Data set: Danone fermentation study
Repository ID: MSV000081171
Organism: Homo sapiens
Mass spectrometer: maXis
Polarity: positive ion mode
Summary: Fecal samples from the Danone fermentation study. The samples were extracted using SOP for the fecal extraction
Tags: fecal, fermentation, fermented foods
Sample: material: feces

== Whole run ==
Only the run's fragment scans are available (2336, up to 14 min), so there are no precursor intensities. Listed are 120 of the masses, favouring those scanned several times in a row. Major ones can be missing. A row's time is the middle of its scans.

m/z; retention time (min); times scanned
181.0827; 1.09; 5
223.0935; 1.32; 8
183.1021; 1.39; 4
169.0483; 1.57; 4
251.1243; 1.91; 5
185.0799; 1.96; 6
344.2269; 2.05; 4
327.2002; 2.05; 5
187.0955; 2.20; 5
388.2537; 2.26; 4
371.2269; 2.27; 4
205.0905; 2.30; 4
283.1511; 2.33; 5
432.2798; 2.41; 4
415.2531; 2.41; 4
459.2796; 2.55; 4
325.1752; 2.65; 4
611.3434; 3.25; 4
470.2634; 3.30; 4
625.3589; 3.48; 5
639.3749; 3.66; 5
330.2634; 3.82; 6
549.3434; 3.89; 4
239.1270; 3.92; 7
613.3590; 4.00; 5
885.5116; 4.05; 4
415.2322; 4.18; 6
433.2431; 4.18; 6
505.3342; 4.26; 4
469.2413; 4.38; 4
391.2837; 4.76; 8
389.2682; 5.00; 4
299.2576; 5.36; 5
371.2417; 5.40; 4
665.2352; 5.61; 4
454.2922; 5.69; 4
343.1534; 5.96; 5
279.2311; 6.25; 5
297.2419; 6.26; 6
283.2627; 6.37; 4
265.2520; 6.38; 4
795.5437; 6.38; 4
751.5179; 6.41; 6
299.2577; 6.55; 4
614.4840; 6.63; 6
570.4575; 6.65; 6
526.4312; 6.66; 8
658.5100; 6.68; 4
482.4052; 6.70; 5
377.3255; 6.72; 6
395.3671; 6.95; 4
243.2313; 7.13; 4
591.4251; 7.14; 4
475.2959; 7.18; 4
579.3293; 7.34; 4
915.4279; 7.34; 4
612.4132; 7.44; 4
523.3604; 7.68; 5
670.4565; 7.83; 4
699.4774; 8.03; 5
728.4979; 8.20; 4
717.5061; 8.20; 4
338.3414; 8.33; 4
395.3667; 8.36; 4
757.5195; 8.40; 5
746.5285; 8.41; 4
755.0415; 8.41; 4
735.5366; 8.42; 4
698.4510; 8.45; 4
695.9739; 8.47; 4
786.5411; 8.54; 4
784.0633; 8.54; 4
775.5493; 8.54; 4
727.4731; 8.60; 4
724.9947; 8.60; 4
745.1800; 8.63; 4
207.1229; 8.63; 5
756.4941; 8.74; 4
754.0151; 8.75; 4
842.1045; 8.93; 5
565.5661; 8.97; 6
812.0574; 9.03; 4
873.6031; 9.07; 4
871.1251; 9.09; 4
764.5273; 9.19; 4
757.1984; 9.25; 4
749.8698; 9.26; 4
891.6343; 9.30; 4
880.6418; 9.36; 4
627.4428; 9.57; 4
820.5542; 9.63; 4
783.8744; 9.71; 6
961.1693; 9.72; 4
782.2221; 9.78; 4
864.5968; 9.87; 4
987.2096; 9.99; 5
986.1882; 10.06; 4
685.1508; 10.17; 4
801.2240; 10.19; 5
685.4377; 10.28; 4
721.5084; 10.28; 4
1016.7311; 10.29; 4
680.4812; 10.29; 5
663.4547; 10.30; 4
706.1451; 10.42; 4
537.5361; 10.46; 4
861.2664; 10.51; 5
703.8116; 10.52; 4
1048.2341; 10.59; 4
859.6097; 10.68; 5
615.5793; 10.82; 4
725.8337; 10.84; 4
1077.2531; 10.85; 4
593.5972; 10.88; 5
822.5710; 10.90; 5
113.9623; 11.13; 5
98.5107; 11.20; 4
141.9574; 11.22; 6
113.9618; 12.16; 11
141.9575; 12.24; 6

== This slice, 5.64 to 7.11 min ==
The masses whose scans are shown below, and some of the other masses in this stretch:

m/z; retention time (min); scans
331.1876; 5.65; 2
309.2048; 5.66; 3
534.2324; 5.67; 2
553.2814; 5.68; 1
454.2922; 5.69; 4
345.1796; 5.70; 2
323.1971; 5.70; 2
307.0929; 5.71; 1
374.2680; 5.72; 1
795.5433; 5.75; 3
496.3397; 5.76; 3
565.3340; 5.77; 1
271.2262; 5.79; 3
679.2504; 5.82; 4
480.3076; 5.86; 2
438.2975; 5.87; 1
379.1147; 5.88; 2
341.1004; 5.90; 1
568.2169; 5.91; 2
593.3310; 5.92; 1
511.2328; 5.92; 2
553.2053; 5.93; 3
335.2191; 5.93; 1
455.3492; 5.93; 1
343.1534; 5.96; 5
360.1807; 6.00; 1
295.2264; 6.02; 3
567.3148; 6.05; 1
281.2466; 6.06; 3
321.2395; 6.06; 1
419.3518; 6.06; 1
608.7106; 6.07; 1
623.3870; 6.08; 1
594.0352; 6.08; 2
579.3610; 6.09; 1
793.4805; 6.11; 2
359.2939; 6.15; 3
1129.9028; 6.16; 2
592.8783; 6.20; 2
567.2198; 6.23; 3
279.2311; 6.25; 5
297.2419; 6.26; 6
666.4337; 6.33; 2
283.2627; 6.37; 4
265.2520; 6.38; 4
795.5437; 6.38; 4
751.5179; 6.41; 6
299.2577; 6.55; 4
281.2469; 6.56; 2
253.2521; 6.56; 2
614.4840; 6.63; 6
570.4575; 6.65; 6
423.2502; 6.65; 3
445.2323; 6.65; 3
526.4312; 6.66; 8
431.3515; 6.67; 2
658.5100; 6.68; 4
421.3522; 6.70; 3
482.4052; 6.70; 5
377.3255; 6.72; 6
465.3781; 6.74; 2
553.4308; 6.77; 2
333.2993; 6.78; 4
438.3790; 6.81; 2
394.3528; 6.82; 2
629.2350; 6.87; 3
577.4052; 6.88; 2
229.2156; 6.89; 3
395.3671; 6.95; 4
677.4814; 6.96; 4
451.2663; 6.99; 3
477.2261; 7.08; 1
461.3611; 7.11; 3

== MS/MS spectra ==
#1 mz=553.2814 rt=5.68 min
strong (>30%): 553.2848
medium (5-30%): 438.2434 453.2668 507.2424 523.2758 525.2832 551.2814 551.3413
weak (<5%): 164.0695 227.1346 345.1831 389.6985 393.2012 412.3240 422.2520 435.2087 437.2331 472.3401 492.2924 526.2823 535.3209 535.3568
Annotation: Mass differences fit CO to 525.2832. No formula scored well. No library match.

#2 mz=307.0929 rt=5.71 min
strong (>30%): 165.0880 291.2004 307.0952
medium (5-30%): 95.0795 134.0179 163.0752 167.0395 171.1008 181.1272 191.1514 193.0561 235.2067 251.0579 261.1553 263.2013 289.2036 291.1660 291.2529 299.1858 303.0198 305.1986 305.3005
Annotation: Low-mass fragments fit 171.1008 C9H15O3+. No formula scored well. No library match.

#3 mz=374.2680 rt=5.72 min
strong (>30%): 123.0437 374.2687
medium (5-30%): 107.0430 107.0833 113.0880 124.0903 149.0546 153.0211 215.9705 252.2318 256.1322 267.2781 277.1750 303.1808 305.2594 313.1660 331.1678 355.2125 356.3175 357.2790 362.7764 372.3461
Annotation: Ion formula probably C23H36NO3+.

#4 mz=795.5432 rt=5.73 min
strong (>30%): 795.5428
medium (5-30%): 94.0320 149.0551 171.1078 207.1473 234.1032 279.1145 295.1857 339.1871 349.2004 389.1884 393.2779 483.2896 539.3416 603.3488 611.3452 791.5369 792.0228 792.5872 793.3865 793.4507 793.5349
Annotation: Ion formula C39H80NaO14+; adduct and structure open. Another ion of the same compound would help confirm this.

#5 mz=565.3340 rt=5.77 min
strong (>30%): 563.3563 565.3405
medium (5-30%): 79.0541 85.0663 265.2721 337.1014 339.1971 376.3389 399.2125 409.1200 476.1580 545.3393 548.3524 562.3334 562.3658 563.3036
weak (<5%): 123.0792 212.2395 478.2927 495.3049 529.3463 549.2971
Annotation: Low-mass fragments fit 79.0541 C6H7+. No formula scored well. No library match.

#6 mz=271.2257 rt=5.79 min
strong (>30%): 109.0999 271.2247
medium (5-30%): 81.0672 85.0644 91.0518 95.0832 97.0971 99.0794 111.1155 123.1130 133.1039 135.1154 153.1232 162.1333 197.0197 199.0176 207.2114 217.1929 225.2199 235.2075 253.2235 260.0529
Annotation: Ion formula probably C16H31O3+.

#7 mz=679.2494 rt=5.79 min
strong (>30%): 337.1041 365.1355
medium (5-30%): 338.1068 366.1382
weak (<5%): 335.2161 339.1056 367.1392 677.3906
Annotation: Ion formula probably C38H40NaO10+. Another ion of the same compound would help confirm this. Confidence 0.59.

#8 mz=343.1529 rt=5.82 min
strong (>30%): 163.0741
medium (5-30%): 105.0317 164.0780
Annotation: Likely Di(propylene glycol) dibenzoate, CC(COCC(C)OC(=O)c1ccccc1)OC(=O)c1ccccc1 or a close isomer (C20H22O5, [M+H]+). Confidence 0.84. Likely class: Benzene and substituted derivatives.
Fragment ions: 163.0741 = C10H11O2+ (loss of C10H12O3)
Possible structures for C20H22O5 [M+H]+ (probability): 0.34 Di(propylene glycol) dibenzoate, CC(COCC(C)OC(=O)c1ccccc1)OC(=O)c1ccccc1; 0.11 2-(2-benzoyloxypropoxy)propyl benzoate, CC(COC(=O)c1ccccc1)OCC(C)OC(=O)c1ccccc1; 0.10 3-(3-benzoyloxypropoxy)propyl benzoate, O=C(OCCCOCCCOC(=O)c1ccccc1)c1ccccc1; 0.09 2-(1-benzoyloxypropan-2-yloxy)propyl benzoate, CC(COC(=O)c1ccccc1)OC(C)COC(=O)c1ccccc1; 0.36 something else

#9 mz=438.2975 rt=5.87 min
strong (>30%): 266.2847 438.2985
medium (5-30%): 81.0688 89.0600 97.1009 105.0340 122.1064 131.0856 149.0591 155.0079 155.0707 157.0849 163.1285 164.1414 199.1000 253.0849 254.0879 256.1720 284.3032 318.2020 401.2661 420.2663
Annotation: Low-mass fragments fit 131.0856 C10H11+, 97.1009 C7H13+, 89.0600 C4H9O2+, 81.0688 C6H9+. No formula scored well. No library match.

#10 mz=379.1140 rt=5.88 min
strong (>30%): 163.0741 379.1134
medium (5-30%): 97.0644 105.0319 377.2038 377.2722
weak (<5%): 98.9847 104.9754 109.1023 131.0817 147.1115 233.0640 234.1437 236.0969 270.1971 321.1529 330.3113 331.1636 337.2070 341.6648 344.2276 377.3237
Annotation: Ion formula probably C20H20NaO6+. Confidence 0.81.
Fragment ions: 379.1134 = C20H20NaO6+ (precursor); 163.0741 = C10H11O2+; 105.0319 = C7H5O+; 97.0644 = C6H9O+

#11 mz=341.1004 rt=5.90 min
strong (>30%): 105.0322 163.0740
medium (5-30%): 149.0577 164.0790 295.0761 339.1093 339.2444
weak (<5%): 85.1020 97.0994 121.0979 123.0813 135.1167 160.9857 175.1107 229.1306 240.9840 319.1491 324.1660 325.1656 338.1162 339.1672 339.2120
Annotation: Ion formula probably C19H17O6+. This scan alone may not settle the call. Confidence 0.84.
Fragment ions: 163.0740 = C10H11O2+ (loss of C9H6O4); 105.0322 = C7H5O+

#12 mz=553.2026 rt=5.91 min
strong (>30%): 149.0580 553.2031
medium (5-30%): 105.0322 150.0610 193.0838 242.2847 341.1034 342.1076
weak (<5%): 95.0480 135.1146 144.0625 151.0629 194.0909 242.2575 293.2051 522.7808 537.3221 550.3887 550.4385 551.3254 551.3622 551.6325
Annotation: Tentatively bis[2-(2-benzoyloxyethoxy)ethyl] hexanedioate, O=C(CCCCC(=O)OCCOCCOC(=O)c1ccccc1)OCCOCCOC(=O)c1ccccc1 (C28H34O10, [M+Na]+). Confidence 0.50.
Fragment ions: 553.2031 = C28H34NaO10+ (precursor); 193.0838 = C11H13O3+; 149.0580 = C9H9O2+; 105.0322 = C7H5O+
Possible structures for C28H34O10 [M+Na]+ (probability): 0.50 bis[2-(2-benzoyloxyethoxy)ethyl] hexanedioate, O=C(CCCCC(=O)OCCOCCOC(=O)c1ccccc1)OCCOCCOC(=O)c1ccccc1; 0.50 something else

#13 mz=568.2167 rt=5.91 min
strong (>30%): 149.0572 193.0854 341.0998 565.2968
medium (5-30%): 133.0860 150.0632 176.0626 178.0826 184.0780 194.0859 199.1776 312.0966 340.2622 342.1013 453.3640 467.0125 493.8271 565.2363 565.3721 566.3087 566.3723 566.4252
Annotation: Ion formula C30H34NO10+; adduct and structure open. This scan alone may not settle the call. Much of the strong signal is not assigned to this ion.

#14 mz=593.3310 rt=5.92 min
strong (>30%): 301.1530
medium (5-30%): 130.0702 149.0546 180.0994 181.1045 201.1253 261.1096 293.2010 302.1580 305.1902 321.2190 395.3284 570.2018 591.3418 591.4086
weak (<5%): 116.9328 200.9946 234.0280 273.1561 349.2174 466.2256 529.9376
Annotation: Ion formula probably C33H45N4O6+. Confidence 0.86. Likely class: Tetrapyrroles and derivatives.
Fragment ions: 321.2190 = C23H29O+; 301.1530 = C17H21N2O3+; 293.2010 = C20H25N2+; 261.1096 = C15H17O4+; 201.1253 = C14H17O+; 180.0994 = C8H12N4O+•; 149.0546 = C4H9N2O4+
Possible structures for C33H44N4O6 [M+H]+ (probability): 0.25 Urobilinogen, CCC1=C(C)C(Cc2[nH]c(Cc3[nH]c(CC4NC(=O)C(C)=C4CC)c(C)c3CCC(=O)O)c(CCC(=O)O)c2C)NC1=O; 0.07 CCC1=C(C)C(Cc2[nH]c(Cc3[nH]c(C=C4NC(=O)C(C)C4CC)c(C)c3CCC(O)O)c(CCC(=O)O)c2C)=NC1=O; 0.04 CCC1=C(C)C(Cc2[nH]c(Cc3[nH]c(C=C4NC(O)C(C)C4CC)c(C)c3CCC(=O)O)c(CCC(=O)O)c2C)=NC1=O; 0.04 CCC1=C(C)C(Cc2[nH]c(Cc3[nH]c(CC4NC(=O)C(C)C4CC)c(C)c3CCC(=O)O)c(CCC(=O)O)c2C)=NC1=O; 0.60 something else

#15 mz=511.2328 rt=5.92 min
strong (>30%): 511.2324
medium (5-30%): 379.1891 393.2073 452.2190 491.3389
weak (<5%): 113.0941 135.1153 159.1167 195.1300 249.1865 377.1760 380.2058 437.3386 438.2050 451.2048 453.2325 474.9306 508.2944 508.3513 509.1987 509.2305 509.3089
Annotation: Ion formula probably C30H31N4O4+.

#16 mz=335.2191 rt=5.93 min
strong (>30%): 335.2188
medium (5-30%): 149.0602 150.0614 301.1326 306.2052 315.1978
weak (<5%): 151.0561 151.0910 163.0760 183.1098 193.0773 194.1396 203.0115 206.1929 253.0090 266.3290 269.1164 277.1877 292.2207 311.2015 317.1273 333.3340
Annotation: Ion formula probably C18H32NaO4+. This scan alone may not settle the call.

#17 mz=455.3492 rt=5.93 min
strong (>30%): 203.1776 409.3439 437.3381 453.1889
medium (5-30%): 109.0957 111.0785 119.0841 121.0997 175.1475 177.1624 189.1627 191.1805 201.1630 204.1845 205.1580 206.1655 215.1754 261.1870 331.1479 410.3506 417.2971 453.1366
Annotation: Ion formula probably C30H47O3+. Confidence 0.64. Likely class: Prenol lipids.
Fragment ions: 437.3381 = C30H45O2+ (loss of H2O); 410.3506 = C29H46O+•; 409.3439 = C29H45O+ (loss of CH2O2); 206.1655 = C14H22O+•; 205.1580 = C14H21O+; 203.1776 = C15H23+; 201.1630 = C15H21+; 189.1627 = C14H21+; 177.1624 = C13H21+; 175.1475 = C13H19+; 121.0997 = C9H13+; 119.0841 = C9H11+

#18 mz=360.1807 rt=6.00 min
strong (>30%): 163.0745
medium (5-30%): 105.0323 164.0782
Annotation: Comes out with scan 8, and together they fit one molecule, C20H22O5, as [M+H]+ there and [M+NH4]+ here. Tentatively Di(propylene glycol) dibenzoate, CC(COCC(C)OC(=O)c1ccccc1)OC(=O)c1ccccc1 (C20H22O5, [M+NH4]+). Confidence 0.51. Likely class: Benzene and substituted derivatives.
Fragment ions: 163.0745 = C10H11O2+ (loss of C10H15NO3); 105.0323 = C7H5O+
Possible structures for C20H22O5 [M+NH4]+ (probability): 0.51 Di(propylene glycol) dibenzoate, CC(COCC(C)OC(=O)c1ccccc1)OC(=O)c1ccccc1; 0.14 2-(2-benzoyloxypropoxy)propyl benzoate, CC(COC(=O)c1ccccc1)OCC(C)OC(=O)c1ccccc1; 0.06 2-(1-benzoyloxypropan-2-yloxy)propyl benzoate, CC(COC(=O)c1ccccc1)OC(C)COC(=O)c1ccccc1; 0.04 3-(3-benzoyloxypropoxy)propyl benzoate, O=C(OCCCOCCCOC(=O)c1ccccc1)c1ccccc1; 0.25 something else

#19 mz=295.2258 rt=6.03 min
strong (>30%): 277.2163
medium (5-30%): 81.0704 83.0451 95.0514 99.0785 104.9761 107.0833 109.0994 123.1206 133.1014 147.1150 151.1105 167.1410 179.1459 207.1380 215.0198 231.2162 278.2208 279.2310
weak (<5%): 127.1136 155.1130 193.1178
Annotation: Ion C18H31O3+, likely [M+H]+ of C18H30O3; structure open.

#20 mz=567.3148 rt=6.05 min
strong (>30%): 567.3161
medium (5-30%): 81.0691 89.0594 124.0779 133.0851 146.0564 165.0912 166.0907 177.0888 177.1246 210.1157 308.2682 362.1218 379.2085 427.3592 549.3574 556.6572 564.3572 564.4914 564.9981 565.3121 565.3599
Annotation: Low-mass fragments fit 89.0594 C4H9O2+, 81.0691 C6H9+. No formula scored well. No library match.

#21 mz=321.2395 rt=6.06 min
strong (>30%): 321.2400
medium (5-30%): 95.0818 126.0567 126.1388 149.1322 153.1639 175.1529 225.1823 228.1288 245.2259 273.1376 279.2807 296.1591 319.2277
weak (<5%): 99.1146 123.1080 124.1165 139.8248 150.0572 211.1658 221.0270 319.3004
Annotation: Ion formula probably C20H33O3+. This scan alone may not settle the call.

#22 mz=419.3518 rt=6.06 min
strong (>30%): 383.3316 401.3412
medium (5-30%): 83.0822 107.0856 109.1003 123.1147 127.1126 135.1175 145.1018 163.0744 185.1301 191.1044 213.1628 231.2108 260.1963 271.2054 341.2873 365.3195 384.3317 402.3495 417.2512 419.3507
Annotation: Ion formula C27H47O3+; adduct and structure open.

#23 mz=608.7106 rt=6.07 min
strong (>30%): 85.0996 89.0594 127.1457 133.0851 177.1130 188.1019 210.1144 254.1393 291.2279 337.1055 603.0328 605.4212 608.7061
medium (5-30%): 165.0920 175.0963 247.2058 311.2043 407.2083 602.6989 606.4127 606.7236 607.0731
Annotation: Low-mass fragments fit 89.0594 C4H9O2+. No formula scored well. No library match.

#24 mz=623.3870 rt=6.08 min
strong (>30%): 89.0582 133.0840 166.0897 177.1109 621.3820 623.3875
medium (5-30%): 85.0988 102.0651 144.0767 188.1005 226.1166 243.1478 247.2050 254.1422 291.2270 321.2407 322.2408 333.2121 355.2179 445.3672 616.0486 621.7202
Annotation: Low-mass fragments fit 102.0651 C3H8N3O+, 89.0582 C4H9O2+. No formula scored well. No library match.

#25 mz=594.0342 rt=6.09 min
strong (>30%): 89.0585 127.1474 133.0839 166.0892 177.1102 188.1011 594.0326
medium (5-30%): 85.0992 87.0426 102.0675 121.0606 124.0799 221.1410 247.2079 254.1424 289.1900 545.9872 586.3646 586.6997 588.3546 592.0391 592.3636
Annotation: Low-mass fragments fit 127.1474 C9H19+, 89.0585 C4H9O2+, 87.0426 C4H7O2+. No formula scored well. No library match.

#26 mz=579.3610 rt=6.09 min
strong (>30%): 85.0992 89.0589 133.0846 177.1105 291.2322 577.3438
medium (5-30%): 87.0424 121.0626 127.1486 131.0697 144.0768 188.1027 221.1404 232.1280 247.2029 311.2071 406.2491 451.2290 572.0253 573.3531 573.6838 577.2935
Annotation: Low-mass fragments fit 131.0697 C6H11O3+, 89.0589 C4H9O2+. No formula scored well. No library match.

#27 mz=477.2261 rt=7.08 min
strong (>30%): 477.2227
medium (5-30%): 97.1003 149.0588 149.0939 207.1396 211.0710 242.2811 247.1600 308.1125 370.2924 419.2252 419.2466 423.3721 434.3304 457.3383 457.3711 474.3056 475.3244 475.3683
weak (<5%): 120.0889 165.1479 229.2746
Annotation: Low-mass fragments fit 97.1003 C7H13+. No formula scored well. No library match.

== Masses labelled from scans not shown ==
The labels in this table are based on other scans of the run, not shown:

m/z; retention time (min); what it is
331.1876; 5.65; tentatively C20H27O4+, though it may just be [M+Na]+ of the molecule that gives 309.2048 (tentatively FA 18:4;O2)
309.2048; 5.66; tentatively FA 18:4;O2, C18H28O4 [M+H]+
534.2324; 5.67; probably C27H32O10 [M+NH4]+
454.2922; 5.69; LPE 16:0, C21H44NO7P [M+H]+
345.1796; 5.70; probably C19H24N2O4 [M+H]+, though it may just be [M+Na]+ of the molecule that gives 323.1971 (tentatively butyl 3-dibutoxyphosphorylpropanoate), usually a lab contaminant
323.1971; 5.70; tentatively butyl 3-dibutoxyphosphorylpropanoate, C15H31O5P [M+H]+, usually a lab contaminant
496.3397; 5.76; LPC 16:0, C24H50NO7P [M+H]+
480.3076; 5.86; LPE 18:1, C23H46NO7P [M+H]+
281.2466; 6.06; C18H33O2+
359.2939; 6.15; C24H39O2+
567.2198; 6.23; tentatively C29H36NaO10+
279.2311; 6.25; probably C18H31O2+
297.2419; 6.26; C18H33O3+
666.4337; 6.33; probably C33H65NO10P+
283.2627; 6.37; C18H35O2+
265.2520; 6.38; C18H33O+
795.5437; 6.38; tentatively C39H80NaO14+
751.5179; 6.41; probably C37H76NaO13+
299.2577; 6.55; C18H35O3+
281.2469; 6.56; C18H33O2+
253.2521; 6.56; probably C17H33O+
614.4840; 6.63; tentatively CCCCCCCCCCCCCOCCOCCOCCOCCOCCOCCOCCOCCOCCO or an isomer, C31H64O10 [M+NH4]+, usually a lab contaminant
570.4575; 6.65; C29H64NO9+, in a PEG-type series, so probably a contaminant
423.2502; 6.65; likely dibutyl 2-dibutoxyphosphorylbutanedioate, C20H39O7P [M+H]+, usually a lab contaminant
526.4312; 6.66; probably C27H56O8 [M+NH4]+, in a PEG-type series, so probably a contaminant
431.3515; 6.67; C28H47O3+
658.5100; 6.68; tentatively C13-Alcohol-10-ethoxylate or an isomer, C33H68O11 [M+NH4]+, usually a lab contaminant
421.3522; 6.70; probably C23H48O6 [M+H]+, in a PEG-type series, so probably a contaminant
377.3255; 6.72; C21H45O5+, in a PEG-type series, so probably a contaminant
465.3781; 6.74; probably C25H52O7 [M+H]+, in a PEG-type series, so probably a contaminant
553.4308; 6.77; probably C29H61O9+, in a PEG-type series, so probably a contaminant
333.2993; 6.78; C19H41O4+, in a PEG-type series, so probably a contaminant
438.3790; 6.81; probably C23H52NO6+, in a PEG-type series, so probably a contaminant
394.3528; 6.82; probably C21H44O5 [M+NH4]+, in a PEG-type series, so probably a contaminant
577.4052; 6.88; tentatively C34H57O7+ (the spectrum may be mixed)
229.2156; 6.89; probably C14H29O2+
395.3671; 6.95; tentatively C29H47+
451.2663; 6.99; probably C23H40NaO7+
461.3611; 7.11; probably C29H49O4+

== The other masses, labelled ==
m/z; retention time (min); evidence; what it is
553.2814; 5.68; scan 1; unknown
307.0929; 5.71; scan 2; unknown
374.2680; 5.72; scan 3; tentatively C23H36NO3+
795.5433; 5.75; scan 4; probably C39H80NaO14+
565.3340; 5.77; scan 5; unknown
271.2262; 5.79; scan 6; tentatively C16H31O3+
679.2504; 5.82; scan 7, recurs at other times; tentatively C38H40NaO10+ (perhaps background, or a peak's tail)
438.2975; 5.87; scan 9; unknown
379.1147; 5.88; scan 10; tentatively C20H20NaO6+
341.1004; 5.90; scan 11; tentatively C19H17O6+
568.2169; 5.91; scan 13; probably C30H34NO10+ (the spectrum may be mixed)
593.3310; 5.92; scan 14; tentatively C33H45N4O6+
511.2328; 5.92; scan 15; tentatively C30H31N4O4+
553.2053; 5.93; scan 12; tentatively bis[2-(2-benzoyloxyethoxy)ethyl] hexanedioate, C28H34O10 [M+Na]+, usually a lab contaminant
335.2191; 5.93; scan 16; tentatively C18H32NaO4+
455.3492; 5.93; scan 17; tentatively C30H47O3+
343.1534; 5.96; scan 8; likely Di(propylene glycol) dibenzoate or an isomer, C20H22O5 [M+H]+, usually a lab contaminant
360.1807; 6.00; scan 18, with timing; probably [M+NH4]+ of the molecule that gives 343.1534 (likely Di(propylene glycol) dibenzoate or an isomer), usually a lab contaminant
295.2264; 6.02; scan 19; probably C18H30O3 [M+H]+
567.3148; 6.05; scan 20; unknown
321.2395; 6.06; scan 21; tentatively C20H33O3+
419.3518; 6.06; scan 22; probably C27H47O3+
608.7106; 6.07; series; likely a PEG-type polymer or detergent, one of a series 44.026 Da apart in neutral mass
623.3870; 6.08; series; likely a PEG-type polymer or detergent, one of a series 44.026 Da apart in neutral mass
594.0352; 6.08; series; likely a PEG-type polymer or detergent, one of a series 44.026 Da apart in neutral mass
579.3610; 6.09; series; likely a PEG-type polymer or detergent, one of a series 44.026 Da apart in neutral mass
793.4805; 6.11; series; likely a PEG-type polymer or detergent, one of a series 44.026 Da apart in neutral mass
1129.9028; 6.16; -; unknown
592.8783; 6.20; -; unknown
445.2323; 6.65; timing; probably [M+Na]+ of the molecule that gives 423.2502 (likely dibutyl 2-dibutoxyphosphorylbutanedioate), usually a lab contaminant
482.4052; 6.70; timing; probably [M+NH4]+ of the molecule that gives 465.3781 (C25H52O7), in a PEG-type series, so probably a contaminant
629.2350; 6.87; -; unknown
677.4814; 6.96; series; likely a PEG-type polymer or detergent, one of a series 44.026 Da apart in neutral mass
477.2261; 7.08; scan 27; unknown

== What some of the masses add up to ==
- At 5.96 min, 2 masses probably come from one molecule, likely Di(propylene glycol) dibenzoate or an isomer (C20H22O5), usually a lab contaminant: 343.1534 [M+H]+ and 360.1807 [M+NH4]+.
- At 6.65 min, 2 masses probably come from one molecule, likely dibutyl 2-dibutoxyphosphorylbutanedioate (C20H39O7P), usually a lab contaminant: 423.2502 [M+H]+ and 445.2323 [M+Na]+.
- At 6.74 min, 2 masses probably come from one molecule, C25H52O7, in a PEG-type series, so probably a contaminant: 465.3781 [M+H]+ and 482.4052 [M+NH4]+.